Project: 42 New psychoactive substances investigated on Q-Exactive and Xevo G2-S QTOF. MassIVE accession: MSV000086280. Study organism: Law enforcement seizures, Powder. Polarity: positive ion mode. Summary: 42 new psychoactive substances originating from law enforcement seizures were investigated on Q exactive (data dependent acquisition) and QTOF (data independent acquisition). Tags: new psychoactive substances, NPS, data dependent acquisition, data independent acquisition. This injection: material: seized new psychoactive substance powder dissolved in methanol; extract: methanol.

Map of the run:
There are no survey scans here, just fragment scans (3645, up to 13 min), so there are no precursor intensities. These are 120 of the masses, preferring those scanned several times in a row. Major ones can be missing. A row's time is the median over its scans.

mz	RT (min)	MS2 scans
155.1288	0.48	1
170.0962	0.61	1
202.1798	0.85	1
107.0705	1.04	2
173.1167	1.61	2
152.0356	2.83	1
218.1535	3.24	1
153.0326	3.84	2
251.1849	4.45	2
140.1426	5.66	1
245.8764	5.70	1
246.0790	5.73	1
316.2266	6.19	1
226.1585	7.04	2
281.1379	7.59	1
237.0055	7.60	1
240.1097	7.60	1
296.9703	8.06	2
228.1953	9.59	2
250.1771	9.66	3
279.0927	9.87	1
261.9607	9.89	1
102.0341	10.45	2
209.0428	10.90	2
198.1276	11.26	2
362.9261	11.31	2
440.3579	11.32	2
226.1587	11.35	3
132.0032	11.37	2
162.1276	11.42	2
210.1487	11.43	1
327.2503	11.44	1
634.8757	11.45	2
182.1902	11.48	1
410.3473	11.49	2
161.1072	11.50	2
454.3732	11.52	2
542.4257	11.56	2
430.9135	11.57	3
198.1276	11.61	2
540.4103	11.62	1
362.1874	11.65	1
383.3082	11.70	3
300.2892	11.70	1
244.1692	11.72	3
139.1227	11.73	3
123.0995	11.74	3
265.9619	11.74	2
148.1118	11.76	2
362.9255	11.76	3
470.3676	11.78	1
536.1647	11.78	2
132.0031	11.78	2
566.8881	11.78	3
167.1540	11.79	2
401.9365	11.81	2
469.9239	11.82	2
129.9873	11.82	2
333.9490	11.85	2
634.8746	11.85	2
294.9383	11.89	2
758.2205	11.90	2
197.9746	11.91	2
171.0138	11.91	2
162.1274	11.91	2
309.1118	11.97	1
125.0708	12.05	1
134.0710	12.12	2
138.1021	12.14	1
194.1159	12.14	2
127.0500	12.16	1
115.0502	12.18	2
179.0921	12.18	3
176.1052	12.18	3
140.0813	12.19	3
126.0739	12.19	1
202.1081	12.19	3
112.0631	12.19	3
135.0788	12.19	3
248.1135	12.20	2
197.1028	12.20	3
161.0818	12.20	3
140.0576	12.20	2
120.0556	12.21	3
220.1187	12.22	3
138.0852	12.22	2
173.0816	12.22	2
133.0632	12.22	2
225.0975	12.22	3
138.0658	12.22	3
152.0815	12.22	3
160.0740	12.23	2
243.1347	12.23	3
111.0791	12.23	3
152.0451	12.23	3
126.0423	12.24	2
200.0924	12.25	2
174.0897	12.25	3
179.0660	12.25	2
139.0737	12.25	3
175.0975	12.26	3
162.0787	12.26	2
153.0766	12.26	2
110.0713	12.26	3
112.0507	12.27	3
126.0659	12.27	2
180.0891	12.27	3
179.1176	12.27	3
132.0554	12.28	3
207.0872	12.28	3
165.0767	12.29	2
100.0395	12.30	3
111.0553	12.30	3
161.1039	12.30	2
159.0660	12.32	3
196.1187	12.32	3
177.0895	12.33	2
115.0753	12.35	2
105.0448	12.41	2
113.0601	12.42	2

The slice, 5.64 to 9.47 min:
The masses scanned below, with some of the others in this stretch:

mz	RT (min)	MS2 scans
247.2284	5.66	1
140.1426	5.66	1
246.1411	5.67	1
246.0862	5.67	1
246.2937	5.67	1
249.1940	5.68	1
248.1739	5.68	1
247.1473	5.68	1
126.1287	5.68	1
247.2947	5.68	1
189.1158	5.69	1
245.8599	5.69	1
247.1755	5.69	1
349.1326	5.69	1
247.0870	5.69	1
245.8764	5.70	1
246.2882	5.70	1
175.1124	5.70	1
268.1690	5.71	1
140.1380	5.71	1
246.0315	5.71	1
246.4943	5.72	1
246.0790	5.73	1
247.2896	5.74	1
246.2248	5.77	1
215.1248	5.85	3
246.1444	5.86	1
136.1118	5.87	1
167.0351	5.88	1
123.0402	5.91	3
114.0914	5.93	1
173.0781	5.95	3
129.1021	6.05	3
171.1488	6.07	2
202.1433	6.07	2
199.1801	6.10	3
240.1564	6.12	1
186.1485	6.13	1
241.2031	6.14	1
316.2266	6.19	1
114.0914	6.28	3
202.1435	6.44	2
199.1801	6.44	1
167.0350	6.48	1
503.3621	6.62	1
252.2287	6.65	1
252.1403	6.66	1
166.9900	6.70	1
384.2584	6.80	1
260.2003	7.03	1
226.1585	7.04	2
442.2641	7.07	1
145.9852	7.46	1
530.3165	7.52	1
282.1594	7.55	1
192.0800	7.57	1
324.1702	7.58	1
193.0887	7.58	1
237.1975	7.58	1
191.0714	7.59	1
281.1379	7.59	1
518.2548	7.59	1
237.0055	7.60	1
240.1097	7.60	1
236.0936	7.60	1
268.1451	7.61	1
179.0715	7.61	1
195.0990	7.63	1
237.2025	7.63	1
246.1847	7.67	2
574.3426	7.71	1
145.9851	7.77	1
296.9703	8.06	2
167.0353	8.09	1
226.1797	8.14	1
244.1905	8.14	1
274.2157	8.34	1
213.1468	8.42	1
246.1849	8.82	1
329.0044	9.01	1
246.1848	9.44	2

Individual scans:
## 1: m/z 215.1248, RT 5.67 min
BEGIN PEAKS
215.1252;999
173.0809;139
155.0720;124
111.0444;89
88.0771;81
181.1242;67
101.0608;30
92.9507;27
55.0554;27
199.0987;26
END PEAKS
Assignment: No annotation.

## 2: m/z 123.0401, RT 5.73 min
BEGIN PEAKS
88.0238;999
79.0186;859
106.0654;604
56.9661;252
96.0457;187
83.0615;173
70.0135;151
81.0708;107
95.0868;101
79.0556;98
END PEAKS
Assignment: Unassigned.

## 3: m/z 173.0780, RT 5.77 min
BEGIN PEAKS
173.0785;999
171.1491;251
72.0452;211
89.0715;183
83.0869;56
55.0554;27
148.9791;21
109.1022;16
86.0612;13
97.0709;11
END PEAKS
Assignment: Not annotated.

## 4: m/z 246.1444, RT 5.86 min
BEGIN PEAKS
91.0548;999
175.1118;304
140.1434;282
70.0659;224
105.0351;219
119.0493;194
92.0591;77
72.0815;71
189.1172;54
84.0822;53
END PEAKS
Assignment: Ranked ion formulas (unconfirmed): C10H20N3O4+, score 0.60. The first would be C10H19N3O4 as [M+H]+. If C10H20N3O4+: peaks explained: 140.1434 C9H18N+, 119.0493 C8H7O+, 105.0351 C7H5O+, 91.0548 C7H7+, 84.0822 C5H10N+, 72.0815 C4H10N+, 70.0659 C4H8N+.

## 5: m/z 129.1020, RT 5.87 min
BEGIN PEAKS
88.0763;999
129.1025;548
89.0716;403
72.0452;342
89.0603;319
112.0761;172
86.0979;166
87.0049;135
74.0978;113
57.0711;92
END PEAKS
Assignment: Composition C6H13N2O+; not identified further. Estimated probability 1.00.
Fragment ions:
  129.1025 precursor
  112.0761 C6H10NO+
  89.0716 C3H9N2O+
  88.0763 C4H10NO+
  86.0979 C5H12N+
  74.0978 C4H12N+
  72.0452 C3H6NO+
  57.0711 C4H9+

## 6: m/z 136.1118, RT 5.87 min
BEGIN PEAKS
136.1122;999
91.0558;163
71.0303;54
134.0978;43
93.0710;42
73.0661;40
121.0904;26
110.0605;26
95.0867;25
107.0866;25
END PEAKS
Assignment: Composition C9H14N+; not identified further. Estimated probability 1.00. Class: Benzene and substituted derivatives.
Fragment ions:
  136.1122 precursor
  107.0866 C8H11+
  95.0867 C7H11+
  93.0710 C7H9+
  91.0558 C7H7+

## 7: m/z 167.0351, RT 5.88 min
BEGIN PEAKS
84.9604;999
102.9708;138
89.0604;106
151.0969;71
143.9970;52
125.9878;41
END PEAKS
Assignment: Reads as calcium adduct ion (CaC5H12O2Na+). Estimated probability 0.69.

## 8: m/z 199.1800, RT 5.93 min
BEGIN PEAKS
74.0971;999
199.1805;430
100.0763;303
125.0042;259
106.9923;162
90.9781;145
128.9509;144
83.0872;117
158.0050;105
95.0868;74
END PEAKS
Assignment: Likely formula C11H22N2O ([M+H]+, ion C11H23N2O+). Estimated probability 0.91. Class: Organic carbonic acids and derivatives.
Fragment ions:
  199.1805 precursor
  100.0763 C5H10NO+
  95.0868 C7H11+
  83.0872 C6H11+
  74.0971 C4H12N+
Ranked candidates for C11H22N2O [M+H]+:
  36% 3-cyclohexyl-1,1-diethylurea, CCN(CC)C(=O)NC1CCCCC1
  64% none of these

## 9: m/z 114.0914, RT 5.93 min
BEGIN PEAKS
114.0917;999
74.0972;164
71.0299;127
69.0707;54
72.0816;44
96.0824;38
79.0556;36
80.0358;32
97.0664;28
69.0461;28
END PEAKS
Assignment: Likely formula C6H11NO ([M+H]+, ion C6H12NO+). Estimated probability 0.96.
Fragment ions:
  114.0917 precursor
  97.0664 C6H9O+
  96.0824 C6H10N+
  79.0556 C6H7+
  72.0816 C4H10N+
  69.0707 C5H9+
Ranked candidates for C6H11NO [M+H]+:
  39% Caprolactam, OC1=NCCCCC1
  3% azepan-4-one, O=C1CCCNCC1
  3% 2-Acetylpyrrolidine, CC(=O)C1CCCN1
  55% none of these

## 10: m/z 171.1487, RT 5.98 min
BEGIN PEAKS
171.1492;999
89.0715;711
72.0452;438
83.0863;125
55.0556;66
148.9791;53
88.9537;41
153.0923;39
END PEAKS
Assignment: Likely formula C9H18N2O ([M+H]+, ion C9H19N2O+). Estimated probability 0.91.
Fragment ions:
  171.1492 precursor
  89.0715 C3H9N2O+
  83.0863 C6H11+
  72.0452 C3H6NO+
  55.0556 C4H7+
Ranked candidates for C9H18N2O [M+H]+:
  49% 3-Cyclohexyl-1,1-dimethylurea, CN(C)C(=O)NC1CCCCC1
  51% none of these

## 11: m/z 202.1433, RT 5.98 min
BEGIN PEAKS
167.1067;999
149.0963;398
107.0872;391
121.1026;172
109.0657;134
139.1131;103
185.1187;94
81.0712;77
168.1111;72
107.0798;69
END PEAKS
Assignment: Likely formula C10H16O3 ([M+NH4]+, ion C10H20NO3+). Estimated probability 0.98. Class: Lactones.
Fragment ions:
  185.1187 C10H17O3+
  167.1067 C10H15O2+
  149.0963 C10H13O+
  139.1131 C9H15O+
  121.1026 C9H13+
  109.0657 C7H9O+
  107.0872 C8H11+
  81.0712 C6H9+
Ranked candidates for C10H16O3 [M+NH4]+:
  17% CC(=O)CCCCC1CCC(=O)O1 (in silico)
  3% CC(=O)CCC1CC(=O)OC1(C)C
  3% 6,6-dimethyl-5-(2-oxopropyl)oxan-2-one, CC(=O)CC1CCC(=O)OC1(C)C
  77% none of these

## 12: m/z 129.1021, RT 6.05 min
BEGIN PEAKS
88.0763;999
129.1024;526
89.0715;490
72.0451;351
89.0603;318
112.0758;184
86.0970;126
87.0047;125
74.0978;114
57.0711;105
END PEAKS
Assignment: Composition C6H13N2O+; not identified further. Estimated probability 1.00.
Fragment ions:
  129.1024 precursor
  112.0758 C6H10NO+
  89.0715 C3H9N2O+
  88.0763 C4H10NO+
  86.0970 C5H12N+
  74.0978 C4H12N+
  72.0451 C3H6NO+
  57.0711 C4H9+

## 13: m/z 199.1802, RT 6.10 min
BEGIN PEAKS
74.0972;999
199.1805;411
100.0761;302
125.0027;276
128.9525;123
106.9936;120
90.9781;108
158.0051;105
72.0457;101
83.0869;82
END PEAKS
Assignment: Likely formula C11H22N2O ([M+H]+, ion C11H23N2O+). Estimated probability 0.94. Class: Organic carbonic acids and derivatives.
Fragment ions:
  199.1805 precursor
  100.0761 C5H10NO+
  83.0869 C6H11+
  74.0972 C4H12N+
  72.0457 C3H6NO+
Ranked candidates for C11H22N2O [M+H]+:
  45% 3-cyclohexyl-1,1-diethylurea, CCN(CC)C(=O)NC1CCCCC1
  55% none of these

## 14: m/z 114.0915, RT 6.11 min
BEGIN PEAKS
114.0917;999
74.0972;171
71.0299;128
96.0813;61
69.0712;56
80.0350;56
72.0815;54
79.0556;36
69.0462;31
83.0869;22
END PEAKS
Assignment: Likely formula C6H11NO ([M+H]+, ion C6H12NO+). Estimated probability 0.98.
Fragment ions:
  114.0917 precursor
  96.0813 C6H10N+
  79.0556 C6H7+
  72.0815 C4H10N+
  69.0712 C5H9+
Ranked candidates for C6H11NO [M+H]+:
  39% Caprolactam, OC1=NCCCCC1
  3% azepan-4-one, O=C1CCCNCC1
  3% 2-Acetylpyrrolidine, CC(=O)C1CCCN1
  55% none of these

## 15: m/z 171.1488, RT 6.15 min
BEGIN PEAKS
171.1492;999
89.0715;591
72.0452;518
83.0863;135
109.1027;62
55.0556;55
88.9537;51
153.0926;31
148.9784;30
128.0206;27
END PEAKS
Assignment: Likely formula C9H18N2O ([M+H]+, ion C9H19N2O+). Estimated probability 0.91.
Fragment ions:
  171.1492 precursor
  109.1027 C8H13+
  89.0715 C3H9N2O+
  83.0863 C6H11+
  72.0452 C3H6NO+
  55.0556 C4H7+
Ranked candidates for C9H18N2O [M+H]+:
  49% 3-Cyclohexyl-1,1-dimethylurea, CN(C)C(=O)NC1CCCCC1
  51% none of these

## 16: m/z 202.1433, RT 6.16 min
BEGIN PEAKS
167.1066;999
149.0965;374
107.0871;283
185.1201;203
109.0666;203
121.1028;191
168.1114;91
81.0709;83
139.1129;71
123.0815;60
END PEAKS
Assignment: Composition C10H20NO3+; not identified further. Estimated probability 1.00. Class: Lactones.
Fragment ions:
  167.1066 C10H15O2+
  149.0965 C10H13O+
  139.1129 C9H15O+
  123.0815 C8H11O+
  121.1028 C9H13+
  109.0666 C7H9O+
  107.0871 C8H11+
  81.0709 C6H9+

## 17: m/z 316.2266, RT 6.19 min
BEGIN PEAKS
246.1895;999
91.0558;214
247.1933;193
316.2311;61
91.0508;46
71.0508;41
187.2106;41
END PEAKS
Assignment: Ion formula probably C20H30NO2+. Some main peaks are unassigned, so the spectrum may be mixed.

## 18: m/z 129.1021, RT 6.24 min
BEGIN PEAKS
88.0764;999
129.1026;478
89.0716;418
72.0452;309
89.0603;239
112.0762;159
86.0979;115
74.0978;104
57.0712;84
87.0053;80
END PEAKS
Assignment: Composition C6H13N2O+; not identified further. Estimated probability 1.00.
Fragment ions:
  129.1026 precursor
  112.0762 C6H10NO+
  89.0716 C3H9N2O+
  88.0764 C4H10NO+
  86.0979 C5H12N+
  74.0978 C4H12N+
  72.0452 C3H6NO+
  57.0712 C4H9+

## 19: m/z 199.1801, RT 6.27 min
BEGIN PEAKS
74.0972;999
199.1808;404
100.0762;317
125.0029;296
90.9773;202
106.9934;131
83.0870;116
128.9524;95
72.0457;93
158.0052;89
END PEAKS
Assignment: Likely formula C11H22N2O ([M+H]+, ion C11H23N2O+). Estimated probability 0.92. Class: Organic carbonic acids and derivatives.
Fragment ions:
  199.1808 precursor
  100.0762 C5H10NO+
  83.0870 C6H11+
  74.0972 C4H12N+
  72.0457 C3H6NO+
Ranked candidates for C11H22N2O [M+H]+:
  36% 3-cyclohexyl-1,1-diethylurea, CCN(CC)C(=O)NC1CCCCC1
  64% none of these

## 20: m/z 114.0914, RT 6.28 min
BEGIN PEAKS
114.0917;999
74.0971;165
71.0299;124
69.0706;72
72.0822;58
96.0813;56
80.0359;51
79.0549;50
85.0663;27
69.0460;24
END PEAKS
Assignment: Likely formula C6H11NO ([M+H]+, ion C6H12NO+). Estimated probability 0.98.
Fragment ions:
  114.0917 precursor
  96.0813 C6H10N+
  85.0663 C5H9O+
  79.0549 C6H7+
  72.0822 C4H10N+
  69.0706 C5H9+
Ranked candidates for C6H11NO [M+H]+:
  39% Caprolactam, OC1=NCCCCC1
  3% azepan-4-one, O=C1CCCNCC1
  3% 2-Acetylpyrrolidine, CC(=O)C1CCCN1
  55% none of these

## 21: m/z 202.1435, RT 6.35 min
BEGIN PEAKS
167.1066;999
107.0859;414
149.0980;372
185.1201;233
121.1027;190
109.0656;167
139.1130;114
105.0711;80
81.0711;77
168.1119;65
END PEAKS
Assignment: Composition C10H20NO3+; not identified further. Estimated probability 1.00. Class: Lactones.
Fragment ions:
  167.1066 C10H15O2+
  149.0980 C10H13O+
  139.1130 C9H15O+
  121.1027 C9H13+
  109.0656 C7H9O+
  107.0859 C8H11+
  105.0711 C8H9+
  81.0711 C6H9+

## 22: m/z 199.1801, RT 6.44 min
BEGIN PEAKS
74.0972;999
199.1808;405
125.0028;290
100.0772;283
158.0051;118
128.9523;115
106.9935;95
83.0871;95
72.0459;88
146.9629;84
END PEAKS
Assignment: Likely formula C11H22N2O ([M+H]+, ion C11H23N2O+). Estimated probability 0.92. Class: Organic carbonic acids and derivatives.
Fragment ions:
  199.1808 precursor
  100.0772 C5H10NO+
  83.0871 C6H11+
  74.0972 C4H12N+
  72.0459 C3H6NO+
Ranked candidates for C11H22N2O [M+H]+:
  36% 3-cyclohexyl-1,1-diethylurea, CCN(CC)C(=O)NC1CCCCC1
  64% none of these

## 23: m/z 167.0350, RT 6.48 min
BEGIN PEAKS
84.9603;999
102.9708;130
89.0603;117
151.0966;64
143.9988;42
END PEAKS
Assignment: Reads as calcium adduct ion (CaC5H12O2Na+). Estimated probability 0.69.

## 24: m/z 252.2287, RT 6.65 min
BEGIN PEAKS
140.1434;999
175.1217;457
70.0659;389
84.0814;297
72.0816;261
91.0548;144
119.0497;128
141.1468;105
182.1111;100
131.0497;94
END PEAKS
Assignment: Small ions: 72.0816 C4H10N+.

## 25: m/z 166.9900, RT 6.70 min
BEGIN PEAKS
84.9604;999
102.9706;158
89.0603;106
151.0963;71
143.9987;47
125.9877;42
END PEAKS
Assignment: Reads as inorganic or metal-containing ion. Estimated probability 0.80.

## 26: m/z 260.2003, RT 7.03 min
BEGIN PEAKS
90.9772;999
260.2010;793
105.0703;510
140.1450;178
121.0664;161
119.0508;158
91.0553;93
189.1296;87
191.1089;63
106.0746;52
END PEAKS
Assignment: Likely formula C17H25NO ([M+H]+, ion C17H26NO+). Estimated probability 0.72.
Fragment ions:
  260.2010 precursor
  189.1296 C13H17O+
  140.1450 C9H18N+
  121.0664 C8H9O+
  119.0508 C8H7O+
  105.0703 C8H9+
  91.0553 C7H7+
Ranked candidates for C17H25NO [M+H]+:
  41% alpha-Phpp, CCCCCC(C(=O)c1ccccc1)N1CCCC1
  59% none of these

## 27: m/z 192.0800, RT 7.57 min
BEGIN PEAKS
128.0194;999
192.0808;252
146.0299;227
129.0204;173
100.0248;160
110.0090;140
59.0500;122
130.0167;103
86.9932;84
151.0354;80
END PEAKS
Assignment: Ion formula probably C9H15KNO+. Another ion of the same compound would help confirm this. Some main peaks are unassigned, so the spectrum may be mixed.

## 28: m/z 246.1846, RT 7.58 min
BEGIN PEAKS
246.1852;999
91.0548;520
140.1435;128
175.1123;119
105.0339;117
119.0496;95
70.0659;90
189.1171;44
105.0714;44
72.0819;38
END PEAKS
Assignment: [M+H]+ of C16H23NO; best candidate, uncertain: alpha-PHP, CCCCC(C(=O)c1ccccc1)N1CCCC1. Estimated probability 0.64. Class: Organooxygen compounds.
Fragment ions:
  246.1852 precursor
  175.1123 C12H15O+
  140.1435 C9H18N+
  119.0496 C8H7O+
  105.0714 C8H9+
  105.0339 C7H5O+
  91.0548 C7H7+
  72.0819 C4H10N+
  70.0659 C4H8N+
Ranked candidates for C16H23NO [M+H]+:
  64% alpha-PHP, CCCCC(C(=O)c1ccccc1)N1CCCC1
  4% 4-methyl-1-phenyl-2-pyrrolidin-1-ylpentan-1-one, CC(C)CC(C(=O)c1ccccc1)N1CCCC1
  32% none of these

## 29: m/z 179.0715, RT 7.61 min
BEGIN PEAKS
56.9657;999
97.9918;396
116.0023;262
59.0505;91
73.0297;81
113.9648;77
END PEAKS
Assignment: Small ions: 73.0297 C3H5O2+, 59.0505 C3H7O+.

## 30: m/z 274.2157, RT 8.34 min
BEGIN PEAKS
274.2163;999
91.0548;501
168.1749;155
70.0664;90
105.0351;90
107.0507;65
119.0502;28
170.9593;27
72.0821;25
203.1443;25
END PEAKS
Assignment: [M+H]+ of C18H27NO; best candidate, uncertain: PV9, CCCCCCC(C(=O)c1ccccc1)N1CCCC1. Estimated probability 0.52.
Fragment ions:
  274.2163 precursor
  203.1443 C14H19O+
  168.1749 C11H22N+
  119.0502 C8H7O+
  107.0507 C7H7O+
  105.0351 C7H5O+
  91.0548 C7H7+
  72.0821 C4H10N+
  70.0664 C4H8N+
Ranked candidates for C18H27NO [M+H]+:
  52% PV9, CCCCCCC(C(=O)c1ccccc1)N1CCCC1
  48% none of these

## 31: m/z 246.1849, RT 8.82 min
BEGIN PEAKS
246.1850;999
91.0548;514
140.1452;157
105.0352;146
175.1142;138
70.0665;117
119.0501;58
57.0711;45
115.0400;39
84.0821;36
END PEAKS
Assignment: [M+H]+ of C16H23NO; best candidate, uncertain: alpha-PHP, CCCCC(C(=O)c1ccccc1)N1CCCC1. Estimated probability 0.63. Class: Organooxygen compounds.
Fragment ions:
  246.1850 precursor
  140.1452 C9H18N+
  119.0501 C8H7O+
  105.0352 C7H5O+
  91.0548 C7H7+
  84.0821 C5H10N+
  70.0665 C4H8N+
  57.0711 C4H9+
Ranked candidates for C16H23NO [M+H]+:
  63% alpha-PHP, CCCCC(C(=O)c1ccccc1)N1CCCC1
  4% 4-methyl-1-phenyl-2-pyrrolidin-1-ylpentan-1-one, CC(C)CC(C(=O)c1ccccc1)N1CCCC1
  33% none of these

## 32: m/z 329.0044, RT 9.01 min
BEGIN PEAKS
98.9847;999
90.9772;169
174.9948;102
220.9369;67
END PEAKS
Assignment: Reads as inorganic or metal-containing ion. Estimated probability 0.80.

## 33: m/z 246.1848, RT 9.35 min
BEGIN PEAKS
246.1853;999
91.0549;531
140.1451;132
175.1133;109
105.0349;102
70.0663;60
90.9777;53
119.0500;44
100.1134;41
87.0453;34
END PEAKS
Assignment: [M+H]+ of C16H23NO; best candidate, uncertain: alpha-PHP, CCCCC(C(=O)c1ccccc1)N1CCCC1. Estimated probability 0.64. Class: Organooxygen compounds.
Fragment ions:
  246.1853 precursor
  175.1133 C12H15O+
  140.1451 C9H18N+
  119.0500 C8H7O+
  105.0349 C7H5O+
  100.1134 C6H14N+
  91.0549 C7H7+
  70.0663 C4H8N+
Ranked candidates for C16H23NO [M+H]+:
  64% alpha-PHP, CCCCC(C(=O)c1ccccc1)N1CCCC1
  4% 4-methyl-1-phenyl-2-pyrrolidin-1-ylpentan-1-one, CC(C)CC(C(=O)c1ccccc1)N1CCCC1
  32% none of these

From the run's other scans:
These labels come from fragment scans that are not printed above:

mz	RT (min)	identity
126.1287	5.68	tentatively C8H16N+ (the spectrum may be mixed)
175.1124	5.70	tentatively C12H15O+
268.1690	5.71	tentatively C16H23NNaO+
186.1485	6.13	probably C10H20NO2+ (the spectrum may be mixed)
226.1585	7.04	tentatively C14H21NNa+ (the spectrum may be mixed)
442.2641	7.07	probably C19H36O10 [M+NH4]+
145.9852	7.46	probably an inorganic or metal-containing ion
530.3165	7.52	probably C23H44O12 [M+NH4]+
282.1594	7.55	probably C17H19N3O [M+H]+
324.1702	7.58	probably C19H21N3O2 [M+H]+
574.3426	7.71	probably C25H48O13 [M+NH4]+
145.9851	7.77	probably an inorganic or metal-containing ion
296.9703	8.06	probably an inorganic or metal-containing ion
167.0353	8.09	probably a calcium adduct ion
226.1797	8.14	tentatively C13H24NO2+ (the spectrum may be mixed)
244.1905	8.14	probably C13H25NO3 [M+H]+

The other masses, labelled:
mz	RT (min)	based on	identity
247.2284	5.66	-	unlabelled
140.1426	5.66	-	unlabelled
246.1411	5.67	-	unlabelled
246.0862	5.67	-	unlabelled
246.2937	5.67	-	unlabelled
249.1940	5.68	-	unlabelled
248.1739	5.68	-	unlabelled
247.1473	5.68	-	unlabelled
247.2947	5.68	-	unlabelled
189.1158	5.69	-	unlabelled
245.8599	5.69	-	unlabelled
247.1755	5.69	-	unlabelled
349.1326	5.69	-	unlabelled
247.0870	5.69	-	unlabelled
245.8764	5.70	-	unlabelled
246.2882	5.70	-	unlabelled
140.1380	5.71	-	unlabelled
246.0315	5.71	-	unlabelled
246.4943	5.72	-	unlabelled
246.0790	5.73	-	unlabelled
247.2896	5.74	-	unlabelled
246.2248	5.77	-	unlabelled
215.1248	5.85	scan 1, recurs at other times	unlabelled (perhaps background, or a peak's tail)
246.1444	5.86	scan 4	unlabelled
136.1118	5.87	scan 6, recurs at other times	C9H14N+ (perhaps background, or a peak's tail)
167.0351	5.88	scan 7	probably a calcium adduct ion
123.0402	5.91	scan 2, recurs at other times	unlabelled (perhaps background, or a peak's tail)
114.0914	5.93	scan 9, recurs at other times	probably C6H11NO [M+H]+ (perhaps background, or a peak's tail)
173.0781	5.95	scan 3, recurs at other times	unlabelled (perhaps background, or a peak's tail)
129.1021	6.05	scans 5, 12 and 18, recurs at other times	C6H13N2O+ (perhaps background, or a peak's tail)
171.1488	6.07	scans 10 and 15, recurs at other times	probably C9H18N2O [M+H]+ (perhaps background, or a peak's tail)
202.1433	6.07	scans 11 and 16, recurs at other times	probably C10H16O3 [M+NH4]+ (perhaps background, or a peak's tail)
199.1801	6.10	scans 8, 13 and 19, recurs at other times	probably C11H22N2O [M+H]+ (perhaps background, or a peak's tail)
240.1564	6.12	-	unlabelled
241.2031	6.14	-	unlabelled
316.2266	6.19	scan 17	tentatively C20H30NO2+ (the spectrum may be mixed)
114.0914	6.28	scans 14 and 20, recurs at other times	probably C6H11NO [M+H]+ (perhaps background, or a peak's tail)
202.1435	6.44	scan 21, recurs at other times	C10H20NO3+ (perhaps background, or a peak's tail)
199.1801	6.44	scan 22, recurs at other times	probably C11H22N2O [M+H]+ (perhaps background, or a peak's tail)
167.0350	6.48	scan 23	probably a calcium adduct ion
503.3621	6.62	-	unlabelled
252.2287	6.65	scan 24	unlabelled
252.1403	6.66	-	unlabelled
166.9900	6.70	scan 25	probably an inorganic or metal-containing ion
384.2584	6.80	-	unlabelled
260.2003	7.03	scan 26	probably C17H25NO [M+H]+
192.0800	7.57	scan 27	tentatively C9H15KNO+ (the spectrum may be mixed)
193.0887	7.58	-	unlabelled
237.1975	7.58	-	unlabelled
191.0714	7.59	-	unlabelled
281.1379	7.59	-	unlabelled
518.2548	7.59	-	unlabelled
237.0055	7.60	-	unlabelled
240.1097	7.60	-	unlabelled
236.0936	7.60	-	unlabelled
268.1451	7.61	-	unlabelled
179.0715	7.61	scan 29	unlabelled
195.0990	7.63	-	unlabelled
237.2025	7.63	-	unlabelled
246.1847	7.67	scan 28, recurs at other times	tentatively alpha-PHP, C16H23NO [M+H]+ (perhaps background, or a peak's tail)
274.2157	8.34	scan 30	tentatively PV9, C18H27NO [M+H]+
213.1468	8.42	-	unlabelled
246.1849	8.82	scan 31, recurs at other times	tentatively alpha-PHP, C16H23NO [M+H]+ (perhaps background, or a peak's tail)
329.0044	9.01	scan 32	probably an inorganic or metal-containing ion
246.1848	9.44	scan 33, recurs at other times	tentatively alpha-PHP, C16H23NO [M+H]+ (perhaps background, or a peak's tail)